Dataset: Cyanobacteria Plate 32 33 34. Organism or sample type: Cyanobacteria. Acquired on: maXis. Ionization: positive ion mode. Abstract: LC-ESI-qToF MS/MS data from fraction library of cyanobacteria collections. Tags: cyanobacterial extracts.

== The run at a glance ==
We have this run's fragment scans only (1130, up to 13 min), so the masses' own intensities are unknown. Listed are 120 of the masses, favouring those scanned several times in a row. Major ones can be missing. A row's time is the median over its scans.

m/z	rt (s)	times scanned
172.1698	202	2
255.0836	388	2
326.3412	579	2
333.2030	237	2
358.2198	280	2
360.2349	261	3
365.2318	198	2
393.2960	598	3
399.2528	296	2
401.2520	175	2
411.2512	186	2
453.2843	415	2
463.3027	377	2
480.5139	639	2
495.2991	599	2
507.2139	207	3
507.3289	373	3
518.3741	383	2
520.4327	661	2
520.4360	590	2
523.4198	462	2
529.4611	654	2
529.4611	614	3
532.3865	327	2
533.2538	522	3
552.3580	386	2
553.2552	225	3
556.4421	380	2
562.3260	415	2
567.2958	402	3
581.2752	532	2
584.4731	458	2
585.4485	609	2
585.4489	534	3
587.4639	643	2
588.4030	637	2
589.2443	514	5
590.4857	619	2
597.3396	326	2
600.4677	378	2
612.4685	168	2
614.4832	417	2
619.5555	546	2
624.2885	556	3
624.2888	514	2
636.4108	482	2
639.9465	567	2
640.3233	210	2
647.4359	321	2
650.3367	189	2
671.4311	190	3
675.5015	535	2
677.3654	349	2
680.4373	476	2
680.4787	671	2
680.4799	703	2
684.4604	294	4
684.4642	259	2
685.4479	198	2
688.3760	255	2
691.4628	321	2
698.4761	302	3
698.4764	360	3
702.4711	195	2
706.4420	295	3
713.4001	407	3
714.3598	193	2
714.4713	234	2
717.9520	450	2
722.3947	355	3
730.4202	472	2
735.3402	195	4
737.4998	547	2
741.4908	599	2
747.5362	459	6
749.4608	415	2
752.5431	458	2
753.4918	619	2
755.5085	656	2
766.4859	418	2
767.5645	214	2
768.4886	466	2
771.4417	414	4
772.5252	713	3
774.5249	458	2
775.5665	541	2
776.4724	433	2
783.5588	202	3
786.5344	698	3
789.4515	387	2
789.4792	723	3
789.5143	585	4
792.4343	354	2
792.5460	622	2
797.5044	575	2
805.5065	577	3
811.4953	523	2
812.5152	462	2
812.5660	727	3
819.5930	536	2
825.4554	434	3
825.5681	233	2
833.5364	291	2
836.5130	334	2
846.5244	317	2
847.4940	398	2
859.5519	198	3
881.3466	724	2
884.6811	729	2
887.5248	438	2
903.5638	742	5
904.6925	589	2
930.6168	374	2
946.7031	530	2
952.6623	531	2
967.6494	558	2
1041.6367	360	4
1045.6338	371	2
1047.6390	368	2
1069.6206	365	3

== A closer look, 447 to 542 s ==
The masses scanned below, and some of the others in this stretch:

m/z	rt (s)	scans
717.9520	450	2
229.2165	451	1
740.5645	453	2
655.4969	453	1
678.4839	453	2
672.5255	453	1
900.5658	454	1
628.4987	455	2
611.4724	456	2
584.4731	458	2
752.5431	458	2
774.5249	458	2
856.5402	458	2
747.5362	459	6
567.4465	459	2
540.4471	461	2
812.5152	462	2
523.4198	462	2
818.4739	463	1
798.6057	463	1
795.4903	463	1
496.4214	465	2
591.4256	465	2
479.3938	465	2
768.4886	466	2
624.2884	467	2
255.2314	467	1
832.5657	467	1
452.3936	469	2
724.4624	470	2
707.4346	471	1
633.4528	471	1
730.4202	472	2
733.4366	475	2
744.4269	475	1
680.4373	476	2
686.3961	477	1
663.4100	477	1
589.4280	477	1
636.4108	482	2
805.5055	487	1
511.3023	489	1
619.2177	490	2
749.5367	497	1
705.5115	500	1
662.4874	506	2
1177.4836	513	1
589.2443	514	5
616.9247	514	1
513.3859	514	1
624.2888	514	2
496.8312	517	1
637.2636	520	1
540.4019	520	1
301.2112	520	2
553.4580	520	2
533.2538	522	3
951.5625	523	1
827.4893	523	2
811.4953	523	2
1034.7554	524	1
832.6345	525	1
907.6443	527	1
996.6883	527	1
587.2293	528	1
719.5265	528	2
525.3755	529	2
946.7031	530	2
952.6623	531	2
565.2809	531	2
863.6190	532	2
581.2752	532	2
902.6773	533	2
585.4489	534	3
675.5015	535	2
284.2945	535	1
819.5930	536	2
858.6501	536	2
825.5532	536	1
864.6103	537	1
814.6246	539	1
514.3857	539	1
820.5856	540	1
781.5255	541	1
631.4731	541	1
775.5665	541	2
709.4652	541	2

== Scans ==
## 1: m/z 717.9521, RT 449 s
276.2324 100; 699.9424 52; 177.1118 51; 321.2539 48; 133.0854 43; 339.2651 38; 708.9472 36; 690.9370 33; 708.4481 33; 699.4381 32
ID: Precursor loses H2O to 699.9424, HCN to 690.9370. No confident formula. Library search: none.

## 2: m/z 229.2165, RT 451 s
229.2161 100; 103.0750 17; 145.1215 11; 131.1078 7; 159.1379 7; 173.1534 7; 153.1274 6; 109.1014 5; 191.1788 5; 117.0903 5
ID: C14H29O2+; most likely C14H28O2 as [M+H]+. No structure assigned. Confidence 0.97.
Fragment ions:
  229.2161 precursor
  173.1534 C10H21O2+ loss of C4H8
  159.1379 C9H19O2+ loss of C5H10
  145.1215 C8H17O2+ loss of C6H12
  117.0903 C6H13O2+
  109.1014 C8H13+
  103.0750 C5H11O2+

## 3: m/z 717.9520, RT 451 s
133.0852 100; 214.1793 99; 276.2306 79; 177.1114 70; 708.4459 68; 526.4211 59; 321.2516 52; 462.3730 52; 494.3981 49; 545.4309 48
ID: No confident formula. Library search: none.

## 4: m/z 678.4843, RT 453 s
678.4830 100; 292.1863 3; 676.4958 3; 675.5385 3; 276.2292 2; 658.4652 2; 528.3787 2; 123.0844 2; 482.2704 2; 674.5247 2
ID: Ion formula probably C37H70NNaO6P+. A better scan would help confirm this.

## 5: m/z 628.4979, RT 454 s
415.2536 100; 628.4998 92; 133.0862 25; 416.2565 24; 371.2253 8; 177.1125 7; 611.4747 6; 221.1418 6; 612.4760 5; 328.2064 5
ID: C32H70NO10+; most likely C32H66O10 as [M+NH4]+. No structure assigned. Confidence 0.89.
Structure candidates for C32H66O10 [M+NH4]+, most likely first:
  CCCCCCCCCCCCCCOCCOCCOCCOCCOCCOCCOCCOCCOCCO (0.39)
  CCCCCCCCCCCCC(C)OCCOCCOCCOCCOCCOCCOCCOCCOCCO (in silico) (0.04)
  not listed (0.57)
Fragment ions:
  628.4998 precursor
  611.4747 C32H67O10+ loss of NH3
  415.2536 C18H39O10+
  371.2253 C16H35O9+
  177.1125 C8H17O4+
  133.0862 C6H13O3+

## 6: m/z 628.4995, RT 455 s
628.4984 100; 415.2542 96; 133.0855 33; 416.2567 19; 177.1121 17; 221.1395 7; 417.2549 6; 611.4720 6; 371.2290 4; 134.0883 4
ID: C32H70NO10+; most likely C32H66O10 as [M+NH4]+. No structure assigned. Confidence 0.89.
Structure candidates for C32H66O10 [M+NH4]+, most likely first:
  CCCCCCCCCCCCCCOCCOCCOCCOCCOCCOCCOCCOCCOCCO (0.39)
  CCCCCCCCCCCCC(C)OCCOCCOCCOCCOCCOCCOCCOCCOCCO (in silico) (0.04)
  not listed (0.57)
Fragment ions:
  628.4984 precursor
  611.4720 C32H67O10+ loss of NH3
  415.2542 C18H39O10+
  371.2290 C16H35O9+
  221.1395 C10H21O5+
  177.1121 C8H17O4+
  133.0855 C6H13O3+

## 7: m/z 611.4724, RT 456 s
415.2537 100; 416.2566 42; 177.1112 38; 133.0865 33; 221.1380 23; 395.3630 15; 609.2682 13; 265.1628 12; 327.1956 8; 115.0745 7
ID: Elutes with scan 5, and together they fit one molecule, C32H66O10, as [M+NH4]+ there and [M+H]+ here. That would make the ion C32H67O10+.
Fragment ions:
  415.2537 C18H39O10+
  265.1628 C12H25O6+
  221.1380 C10H21O5+
  177.1112 C8H17O4+
  133.0865 C6H13O3+
  115.0745 C6H11O2+

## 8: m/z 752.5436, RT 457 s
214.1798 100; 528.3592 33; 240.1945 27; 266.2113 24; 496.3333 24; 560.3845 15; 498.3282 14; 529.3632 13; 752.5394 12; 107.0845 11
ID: No confident formula. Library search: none.

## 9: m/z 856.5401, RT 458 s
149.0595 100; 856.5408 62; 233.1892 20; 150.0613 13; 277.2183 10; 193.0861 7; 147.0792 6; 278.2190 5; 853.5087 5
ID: C45H78NO14+; most likely C45H74O14 as [M+NH4]+. No structure assigned. Confidence 0.88.
Structure candidates for C45H74O14 [M+NH4]+, most likely first:
  CCCCCCCCc1ccc(OCCOCCOCCOCCOCCOCCOCCOCCOCCOCCOCCOCCOC(=O)c2ccccc2)cc1 (0.48)
  CC(C)(C)CC(C)(C)c1ccc(OCCOCCOCCOCCOCCOCCOCCOCCOCCOCCOCCOCCOC(=O)c2ccccc2)cc1 (in silico) (0.05)
  not listed (0.47)
Fragment ions:
  856.5408 precursor
  233.1892 C16H25O+
  193.0861 C11H13O3+
  149.0595 C9H9O2+

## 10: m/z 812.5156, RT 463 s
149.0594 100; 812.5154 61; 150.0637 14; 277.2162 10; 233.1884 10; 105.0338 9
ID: Tentatively CCCCCCCCc1ccc(OCCOCCOCCOCCOCCOCCOCCOCCOCCOCCOCCOC(=O)c2ccccc2)cc1 (C43H70O13, [M+NH4]+). Confidence 0.62.
Structure candidates for C43H70O13 [M+NH4]+, most likely first:
  CCCCCCCCc1ccc(OCCOCCOCCOCCOCCOCCOCCOCCOCCOCCOCCOC(=O)c2ccccc2)cc1 (0.62)
  CC(C)(C)CC(C)(C)c1ccc(OCCOCCOCCOCCOCCOCCOCCOCCOCCOCCOCCOC(=O)c2ccccc2)cc1 (in silico) (0.03)
  not listed (0.35)
Fragment ions:
  812.5154 precursor
  277.2162 C18H29O2+
  233.1884 C16H25O+
  149.0594 C9H9O2+
  105.0338 C7H5O+

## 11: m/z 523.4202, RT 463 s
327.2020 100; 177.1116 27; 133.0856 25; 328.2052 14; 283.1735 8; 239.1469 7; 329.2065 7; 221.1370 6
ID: C28H59O8+; most likely C28H58O8 as [M+H]+. No structure assigned. Confidence 0.88.
Structure candidates for C28H58O8 [M+H]+, most likely first:
  CCCCCCCCCCCCCCOCCOCCOCCOCCOCCOCCOCCO (0.38)
  not listed (0.62)
Fragment ions:
  327.2020 C14H31O8+
  283.1735 C12H27O7+

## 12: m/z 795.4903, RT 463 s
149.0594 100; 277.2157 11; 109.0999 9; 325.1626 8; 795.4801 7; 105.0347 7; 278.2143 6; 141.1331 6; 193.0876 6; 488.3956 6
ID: Appears at about the same time as scan 10, and together they fit one molecule, C43H70O13, as [M+NH4]+ there and [M+H]+ here. So this ion is probably C43H71O13+.
Fragment ions:
  795.4801 precursor
  325.1626 C17H25O6+
  277.2157 C18H29O2+
  149.0594 C9H9O2+

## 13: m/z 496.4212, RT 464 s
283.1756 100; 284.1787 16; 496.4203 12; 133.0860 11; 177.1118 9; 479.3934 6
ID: C26H58NO7+; most likely C26H54O7 as [M+NH4]+. No structure assigned. Confidence 0.97.
Structure candidates for C26H54O7 [M+NH4]+, most likely first:
  3,6,9,12,15,18-Hexaoxadotriacontan-1-ol, CCCCCCCCCCCCCCOCCOCCOCCOCCOCCOCCO (0.28)
  CCCCCCCCCCCCC(C)OCCOCCOCCOCCOCCOCCO (in silico) (0.05)
  not listed (0.67)
Fragment ions:
  496.4203 precursor
  479.3934 C26H55O7+ loss of NH3
  283.1756 C12H27O7+

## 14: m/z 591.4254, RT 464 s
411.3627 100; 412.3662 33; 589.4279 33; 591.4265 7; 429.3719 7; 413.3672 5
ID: C35H59O7+; most likely C35H58O7 as [M+H]+. No structure assigned. Confidence 0.95.
Structure candidates for C35H58O7 [M+H]+, most likely first:
  CCC(CCC(C)C1CCC2C3C(=O)C=C4CC(OC5OC(CO)C(O)C(O)C5O)CCC4(C)C3CCC12C)C(C)C (0.47)
  not listed (0.53)
Fragment ions:
  591.4265 precursor
  429.3719 C29H49O2+
  411.3627 C29H47O+

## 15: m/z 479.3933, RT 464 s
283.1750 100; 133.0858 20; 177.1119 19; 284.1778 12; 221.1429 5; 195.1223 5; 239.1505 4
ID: Elutes with scan 13, and the two masses fit one molecule, C26H54O7, as [M+NH4]+ there and [M+H]+ here. That would make the ion C26H55O7+.
Structure candidates for C26H54O7 [M+H]+, most likely first:
  CCCCCCCCCCCCC(C)OCCOCCOCCOCCOCCOCCO (in silico) (0.12)
  3,6,9,12,15,18-Hexaoxadotriacontan-1-ol, CCCCCCCCCCCCCCOCCOCCOCCOCCOCCOCCO (0.12)
  not listed (0.76)
Fragment ions:
  283.1750 C12H27O7+
  195.1223 C8H19O5+

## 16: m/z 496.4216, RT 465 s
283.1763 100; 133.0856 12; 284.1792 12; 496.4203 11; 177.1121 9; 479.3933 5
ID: C26H58NO7+; most likely C26H54O7 as [M+NH4]+. No structure assigned. Confidence 0.97.
Structure candidates for C26H54O7 [M+NH4]+, most likely first:
  3,6,9,12,15,18-Hexaoxadotriacontan-1-ol, CCCCCCCCCCCCCCOCCOCCOCCOCCOCCOCCO (0.28)
  CCCCCCCCCCCCC(C)OCCOCCOCCOCCOCCOCCO (in silico) (0.05)
  not listed (0.67)
Fragment ions:
  496.4203 precursor
  479.3933 C26H55O7+ loss of NH3
  283.1763 C12H27O7+

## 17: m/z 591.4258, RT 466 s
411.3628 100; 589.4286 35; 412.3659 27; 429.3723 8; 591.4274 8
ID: C35H59O7+; most likely C35H58O7 as [M+H]+. No structure assigned. Confidence 0.94.
Structure candidates for C35H58O7 [M+H]+, most likely first:
  CCC(CCC(C)C1CCC2C3C(=O)C=C4CC(OC5OC(CO)C(O)C(O)C5O)CCC4(C)C3CCC12C)C(C)C (0.47)
  not listed (0.53)
Fragment ions:
  591.4274 precursor
  429.3723 C29H49O2+
  411.3628 C29H47O+

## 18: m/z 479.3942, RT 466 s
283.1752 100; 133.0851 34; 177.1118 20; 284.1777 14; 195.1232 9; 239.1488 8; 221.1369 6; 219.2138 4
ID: Appears at about the same time as scan 13, and together they fit one molecule, C26H54O7, as [M+NH4]+ there and [M+H]+ here. So this ion is probably C26H55O7+.
Structure candidates for C26H54O7 [M+H]+, most likely first:
  CCCCCCCCCCCCC(C)OCCOCCOCCOCCOCCOCCO (in silico) (0.12)
  3,6,9,12,15,18-Hexaoxadotriacontan-1-ol, CCCCCCCCCCCCCCOCCOCCOCCOCCOCCOCCO (0.12)
  not listed (0.76)
Fragment ions:
  283.1752 C12H27O7+
  239.1488 C10H23O6+
  195.1232 C8H19O5+

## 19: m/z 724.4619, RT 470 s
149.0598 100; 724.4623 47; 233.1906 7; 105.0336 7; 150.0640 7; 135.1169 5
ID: C39H66NO11+; most likely C39H62O11 as [M+NH4]+. No structure assigned. Confidence 0.96. Class: Benzene and substituted derivatives.
Structure candidates for C39H62O11 [M+NH4]+, most likely first:
  CCCCCCCCc1ccc(OCCOCCOCCOCCOCCOCCOCCOCCOCCOC(=O)c2ccccc2)cc1 (0.43)
  CC(C)(C)CC(C)(C)c1ccc(OCCOCCOCCOCCOCCOCCOCCOCCOCCOC(=O)c2ccccc2)cc1 (in silico) (0.08)
  not listed (0.49)
Fragment ions:
  724.4623 precursor
  233.1906 C16H25O+
  149.0598 C9H9O2+
  135.1169 C10H15+
  105.0336 C7H5O+

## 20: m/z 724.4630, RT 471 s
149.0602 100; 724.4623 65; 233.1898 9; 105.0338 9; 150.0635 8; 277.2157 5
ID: C39H66NO11+; most likely C39H62O11 as [M+NH4]+. No structure assigned. Confidence 0.98.
Structure candidates for C39H62O11 [M+NH4]+, most likely first:
  CCCCCCCCc1ccc(OCCOCCOCCOCCOCCOCCOCCOCCOCCOC(=O)c2ccccc2)cc1 (0.43)
  CC(C)(C)CC(C)(C)c1ccc(OCCOCCOCCOCCOCCOCCOCCOCCOCCOC(=O)c2ccccc2)cc1 (in silico) (0.08)
  not listed (0.49)
Fragment ions:
  724.4623 precursor
  277.2157 C18H29O2+
  233.1898 C16H25O+
  149.0602 C9H9O2+
  105.0338 C7H5O+

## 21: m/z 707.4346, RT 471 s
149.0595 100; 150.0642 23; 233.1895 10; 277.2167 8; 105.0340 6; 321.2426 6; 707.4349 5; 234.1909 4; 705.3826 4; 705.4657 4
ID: Appears at about the same time as scan 19, and the two masses fit one molecule, C39H62O11, as [M+NH4]+ there and [M+H]+ here. The ion is then C39H63O11+.
Fragment ions:
  707.4349 precursor
  321.2426 C20H33O3+
  277.2167 C18H29O2+
  233.1895 C16H25O+
  149.0595 C9H9O2+
  105.0340 C7H5O+

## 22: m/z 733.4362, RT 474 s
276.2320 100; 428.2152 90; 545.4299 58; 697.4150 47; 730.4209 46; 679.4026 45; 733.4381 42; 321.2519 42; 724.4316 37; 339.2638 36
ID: Precursor loses 2 H2O to 697.4150, 3 H2O to 679.4026. No confident formula. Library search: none.

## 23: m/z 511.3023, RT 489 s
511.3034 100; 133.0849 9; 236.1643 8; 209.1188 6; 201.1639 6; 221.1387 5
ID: Ion formula probably C29H44NaO6+. This ion alone may not settle the call. Confidence 0.80.
Fragment ions:
  511.3034 precursor
  201.1639 C15H21+

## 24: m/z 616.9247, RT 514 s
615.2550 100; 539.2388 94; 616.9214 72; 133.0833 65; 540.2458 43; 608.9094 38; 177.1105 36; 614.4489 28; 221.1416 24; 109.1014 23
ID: By mass alone: 109.1014 C8H13+. No confident formula. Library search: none.

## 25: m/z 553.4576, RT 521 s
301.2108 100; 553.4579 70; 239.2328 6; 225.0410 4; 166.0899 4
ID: Formula candidates: C32H61N2O5+ 0.16. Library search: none.

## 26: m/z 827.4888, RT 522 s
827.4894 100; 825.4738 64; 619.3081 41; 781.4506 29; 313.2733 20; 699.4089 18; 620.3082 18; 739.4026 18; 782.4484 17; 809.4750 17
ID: Precursor loses H2O to 809.4750. No confident formula. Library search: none.

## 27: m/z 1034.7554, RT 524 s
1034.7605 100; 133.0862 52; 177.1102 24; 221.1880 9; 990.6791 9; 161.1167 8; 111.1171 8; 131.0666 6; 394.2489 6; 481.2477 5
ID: By mass alone: 133.0862 C6H13O3+, 111.1171 C8H15+. No confident formula. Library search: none.

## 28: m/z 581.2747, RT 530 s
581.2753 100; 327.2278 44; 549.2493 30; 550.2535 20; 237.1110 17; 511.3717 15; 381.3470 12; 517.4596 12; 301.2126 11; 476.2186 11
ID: Precursor loses CH4O to 549.2493. No confident formula. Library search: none.

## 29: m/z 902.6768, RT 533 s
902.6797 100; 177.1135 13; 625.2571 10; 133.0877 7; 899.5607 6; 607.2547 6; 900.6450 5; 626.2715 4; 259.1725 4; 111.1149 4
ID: No confident formula. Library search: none.

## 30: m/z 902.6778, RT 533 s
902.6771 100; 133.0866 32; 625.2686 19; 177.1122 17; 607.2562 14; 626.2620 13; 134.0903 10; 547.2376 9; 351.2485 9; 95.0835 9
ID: By mass alone: 133.0866 C6H13O3+. No confident formula. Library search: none.

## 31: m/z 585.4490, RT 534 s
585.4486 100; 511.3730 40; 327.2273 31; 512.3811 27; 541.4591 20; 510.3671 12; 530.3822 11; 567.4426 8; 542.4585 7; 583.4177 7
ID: Ion formula probably C37H61O5+. A better scan would help confirm this.

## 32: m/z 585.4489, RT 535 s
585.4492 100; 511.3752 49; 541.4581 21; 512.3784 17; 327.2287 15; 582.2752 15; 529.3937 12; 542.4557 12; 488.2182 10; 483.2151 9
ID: Ion formula probably C37H61O5+. A better scan would help confirm this.

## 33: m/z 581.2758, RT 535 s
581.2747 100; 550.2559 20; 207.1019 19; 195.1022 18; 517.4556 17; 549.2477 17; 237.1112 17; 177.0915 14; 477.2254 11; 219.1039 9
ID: Precursor loses CH4O to 549.2477. No confident formula. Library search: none.

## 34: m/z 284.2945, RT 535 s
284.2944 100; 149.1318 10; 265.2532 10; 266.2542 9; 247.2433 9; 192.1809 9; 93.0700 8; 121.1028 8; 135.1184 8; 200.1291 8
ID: The ion is C18H38NO+. A better scan would help confirm this.

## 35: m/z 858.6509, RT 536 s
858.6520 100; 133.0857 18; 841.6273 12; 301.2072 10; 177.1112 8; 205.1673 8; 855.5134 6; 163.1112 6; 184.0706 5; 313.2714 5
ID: Precursor loses NH3 to 841.6273. No confident formula. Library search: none.

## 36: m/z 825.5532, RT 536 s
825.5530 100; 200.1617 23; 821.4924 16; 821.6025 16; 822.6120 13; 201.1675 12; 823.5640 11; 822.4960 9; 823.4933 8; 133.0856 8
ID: No confident formula. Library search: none.

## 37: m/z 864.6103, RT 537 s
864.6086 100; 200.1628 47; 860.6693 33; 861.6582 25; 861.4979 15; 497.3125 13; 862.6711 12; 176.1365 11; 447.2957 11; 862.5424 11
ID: Ion formula probably C49H87NO9P+. A better scan would help confirm this.

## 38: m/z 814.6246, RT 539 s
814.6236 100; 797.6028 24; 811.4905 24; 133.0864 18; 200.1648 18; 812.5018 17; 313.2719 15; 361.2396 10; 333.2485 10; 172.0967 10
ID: By mass alone: 133.0864 C6H13O3+. No confident formula. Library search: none.

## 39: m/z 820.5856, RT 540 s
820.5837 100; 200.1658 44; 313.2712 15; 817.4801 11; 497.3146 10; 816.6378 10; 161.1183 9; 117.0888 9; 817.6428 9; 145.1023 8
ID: C47H83NO8P+; most likely C47H82NO8P as [M+H]+. No structure assigned.

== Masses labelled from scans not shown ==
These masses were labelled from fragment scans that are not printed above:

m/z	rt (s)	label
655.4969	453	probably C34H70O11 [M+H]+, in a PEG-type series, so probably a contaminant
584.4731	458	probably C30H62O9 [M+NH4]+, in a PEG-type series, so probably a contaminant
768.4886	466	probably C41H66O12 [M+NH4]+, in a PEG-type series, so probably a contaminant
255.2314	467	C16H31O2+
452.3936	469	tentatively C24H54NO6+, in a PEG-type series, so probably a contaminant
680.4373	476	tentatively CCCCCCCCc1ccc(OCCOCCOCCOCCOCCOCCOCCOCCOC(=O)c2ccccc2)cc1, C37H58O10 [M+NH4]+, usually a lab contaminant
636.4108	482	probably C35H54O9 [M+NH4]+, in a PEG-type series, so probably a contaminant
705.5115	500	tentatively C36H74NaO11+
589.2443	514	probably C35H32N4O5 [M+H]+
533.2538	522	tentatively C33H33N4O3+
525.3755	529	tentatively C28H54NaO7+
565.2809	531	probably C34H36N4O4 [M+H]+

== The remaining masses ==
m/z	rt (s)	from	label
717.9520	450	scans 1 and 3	unlabelled
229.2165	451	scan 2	probably C14H28O2 [M+H]+
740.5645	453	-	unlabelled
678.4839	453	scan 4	tentatively C37H70NNaO6P+
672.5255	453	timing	probably [M+NH4]+ of the molecule that gives 655.4969 (C34H70O11), in a PEG-type series, so probably a contaminant
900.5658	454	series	probably a PEG-type polymer or detergent, in a series with steps of C2H4O
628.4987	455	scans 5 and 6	probably C32H66O10 [M+NH4]+, in a PEG-type series, so probably a contaminant
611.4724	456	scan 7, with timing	probably [M+H]+ of the molecule that gives 628.4987 (C32H66O10), in a PEG-type series, so probably a contaminant
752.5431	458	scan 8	unlabelled
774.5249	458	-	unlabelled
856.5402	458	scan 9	probably C45H74O14 [M+NH4]+, in a PEG-type series, so probably a contaminant
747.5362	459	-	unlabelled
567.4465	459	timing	probably [M+H]+ of the molecule that gives 584.4731 (C30H62O9), in a PEG-type series, so probably a contaminant
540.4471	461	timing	probably [M+NH4]+ of the molecule that gives 523.4198 (C28H58O8), in a PEG-type series, so probably a contaminant
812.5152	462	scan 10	tentatively CCCCCCCCc1ccc(OCCOCCOCCOCCOCCOCCOCCOCCOCCOCCOCCOC(=O)c2ccccc2)cc1, C43H70O13 [M+NH4]+, usually a lab contaminant
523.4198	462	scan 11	probably C28H58O8 [M+H]+, in a PEG-type series, so probably a contaminant
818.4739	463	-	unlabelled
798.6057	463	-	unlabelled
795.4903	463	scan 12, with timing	probably [M+H]+ of the molecule that gives 812.5152 (C43H70O13), usually a lab contaminant
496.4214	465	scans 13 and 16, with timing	probably [M+NH4]+ of the molecule that gives 479.3938 (C26H54O7), in a PEG-type series, so probably a contaminant
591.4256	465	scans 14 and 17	probably C35H58O7 [M+H]+
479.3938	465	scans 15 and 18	probably C26H54O7 [M+H]+, in a PEG-type series, so probably a contaminant
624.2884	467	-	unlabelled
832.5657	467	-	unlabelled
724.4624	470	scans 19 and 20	probably C39H62O11 [M+NH4]+, in a PEG-type series, so probably a contaminant
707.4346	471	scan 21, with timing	probably [M+H]+ of the molecule that gives 724.4624 (C39H62O11), in a PEG-type series, so probably a contaminant
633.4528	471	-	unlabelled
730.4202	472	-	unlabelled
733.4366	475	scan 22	unlabelled
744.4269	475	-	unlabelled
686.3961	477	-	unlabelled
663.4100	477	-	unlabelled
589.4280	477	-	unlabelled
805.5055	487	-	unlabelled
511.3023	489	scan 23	tentatively C29H44NaO6+
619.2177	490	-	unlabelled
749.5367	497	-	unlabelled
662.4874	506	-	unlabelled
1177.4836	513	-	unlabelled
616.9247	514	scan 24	unlabelled
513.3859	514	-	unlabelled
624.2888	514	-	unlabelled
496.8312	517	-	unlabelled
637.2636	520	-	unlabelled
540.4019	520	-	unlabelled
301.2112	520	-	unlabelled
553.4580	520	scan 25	unlabelled
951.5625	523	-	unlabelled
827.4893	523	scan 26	unlabelled
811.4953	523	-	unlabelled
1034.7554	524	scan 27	unlabelled
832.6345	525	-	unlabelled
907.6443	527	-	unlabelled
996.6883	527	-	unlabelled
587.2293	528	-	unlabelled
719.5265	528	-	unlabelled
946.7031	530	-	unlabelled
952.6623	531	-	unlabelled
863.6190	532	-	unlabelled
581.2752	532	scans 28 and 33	unlabelled
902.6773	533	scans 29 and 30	unlabelled
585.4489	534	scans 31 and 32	tentatively C37H61O5+
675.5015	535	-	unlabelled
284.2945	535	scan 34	probably C18H38NO+
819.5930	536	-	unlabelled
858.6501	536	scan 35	unlabelled
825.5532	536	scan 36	unlabelled
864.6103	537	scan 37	tentatively C49H87NO9P+
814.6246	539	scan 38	unlabelled
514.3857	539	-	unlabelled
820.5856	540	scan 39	probably C47H82NO8P [M+H]+
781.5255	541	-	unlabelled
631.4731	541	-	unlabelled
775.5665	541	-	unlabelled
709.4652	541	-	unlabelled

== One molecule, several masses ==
- At 453 s, 2 masses probably come from one molecule, C34H70O11, in a PEG-type series, so probably a contaminant: 655.4969 [M+H]+ and 672.5255 [M+NH4]+.
- At 455 s, 2 masses probably come from one molecule, C32H66O10, in a PEG-type series, so probably a contaminant: 628.4987 [M+NH4]+ and 611.4724 [M+H]+.
- At 458 s, 2 masses probably come from one molecule, C30H62O9, in a PEG-type series, so probably a contaminant: 584.4731 [M+NH4]+ and 567.4465 [M+H]+.
- At 462 s, 2 masses probably come from one molecule, tentatively CCCCCCCCc1ccc(OCCOCCOCCOCCOCCOCCOCCOCCOCCOCCOCCOC(=O)c2ccccc2)cc1 (C43H70O13), usually a lab contaminant: 812.5152 [M+NH4]+ and 795.4903 [M+H]+.
- At 462 s, 2 masses probably come from one molecule, C28H58O8, in a PEG-type series, so probably a contaminant: 523.4198 [M+H]+ and 540.4471 [M+NH4]+.
- At 465 s, 2 masses probably come from one molecule, C26H54O7, in a PEG-type series, so probably a contaminant: 479.3938 [M+H]+ and 496.4214 [M+NH4]+.
- At 470 s, 2 masses probably come from one molecule, C39H62O11, in a PEG-type series, so probably a contaminant: 724.4624 [M+NH4]+ and 707.4346 [M+H]+.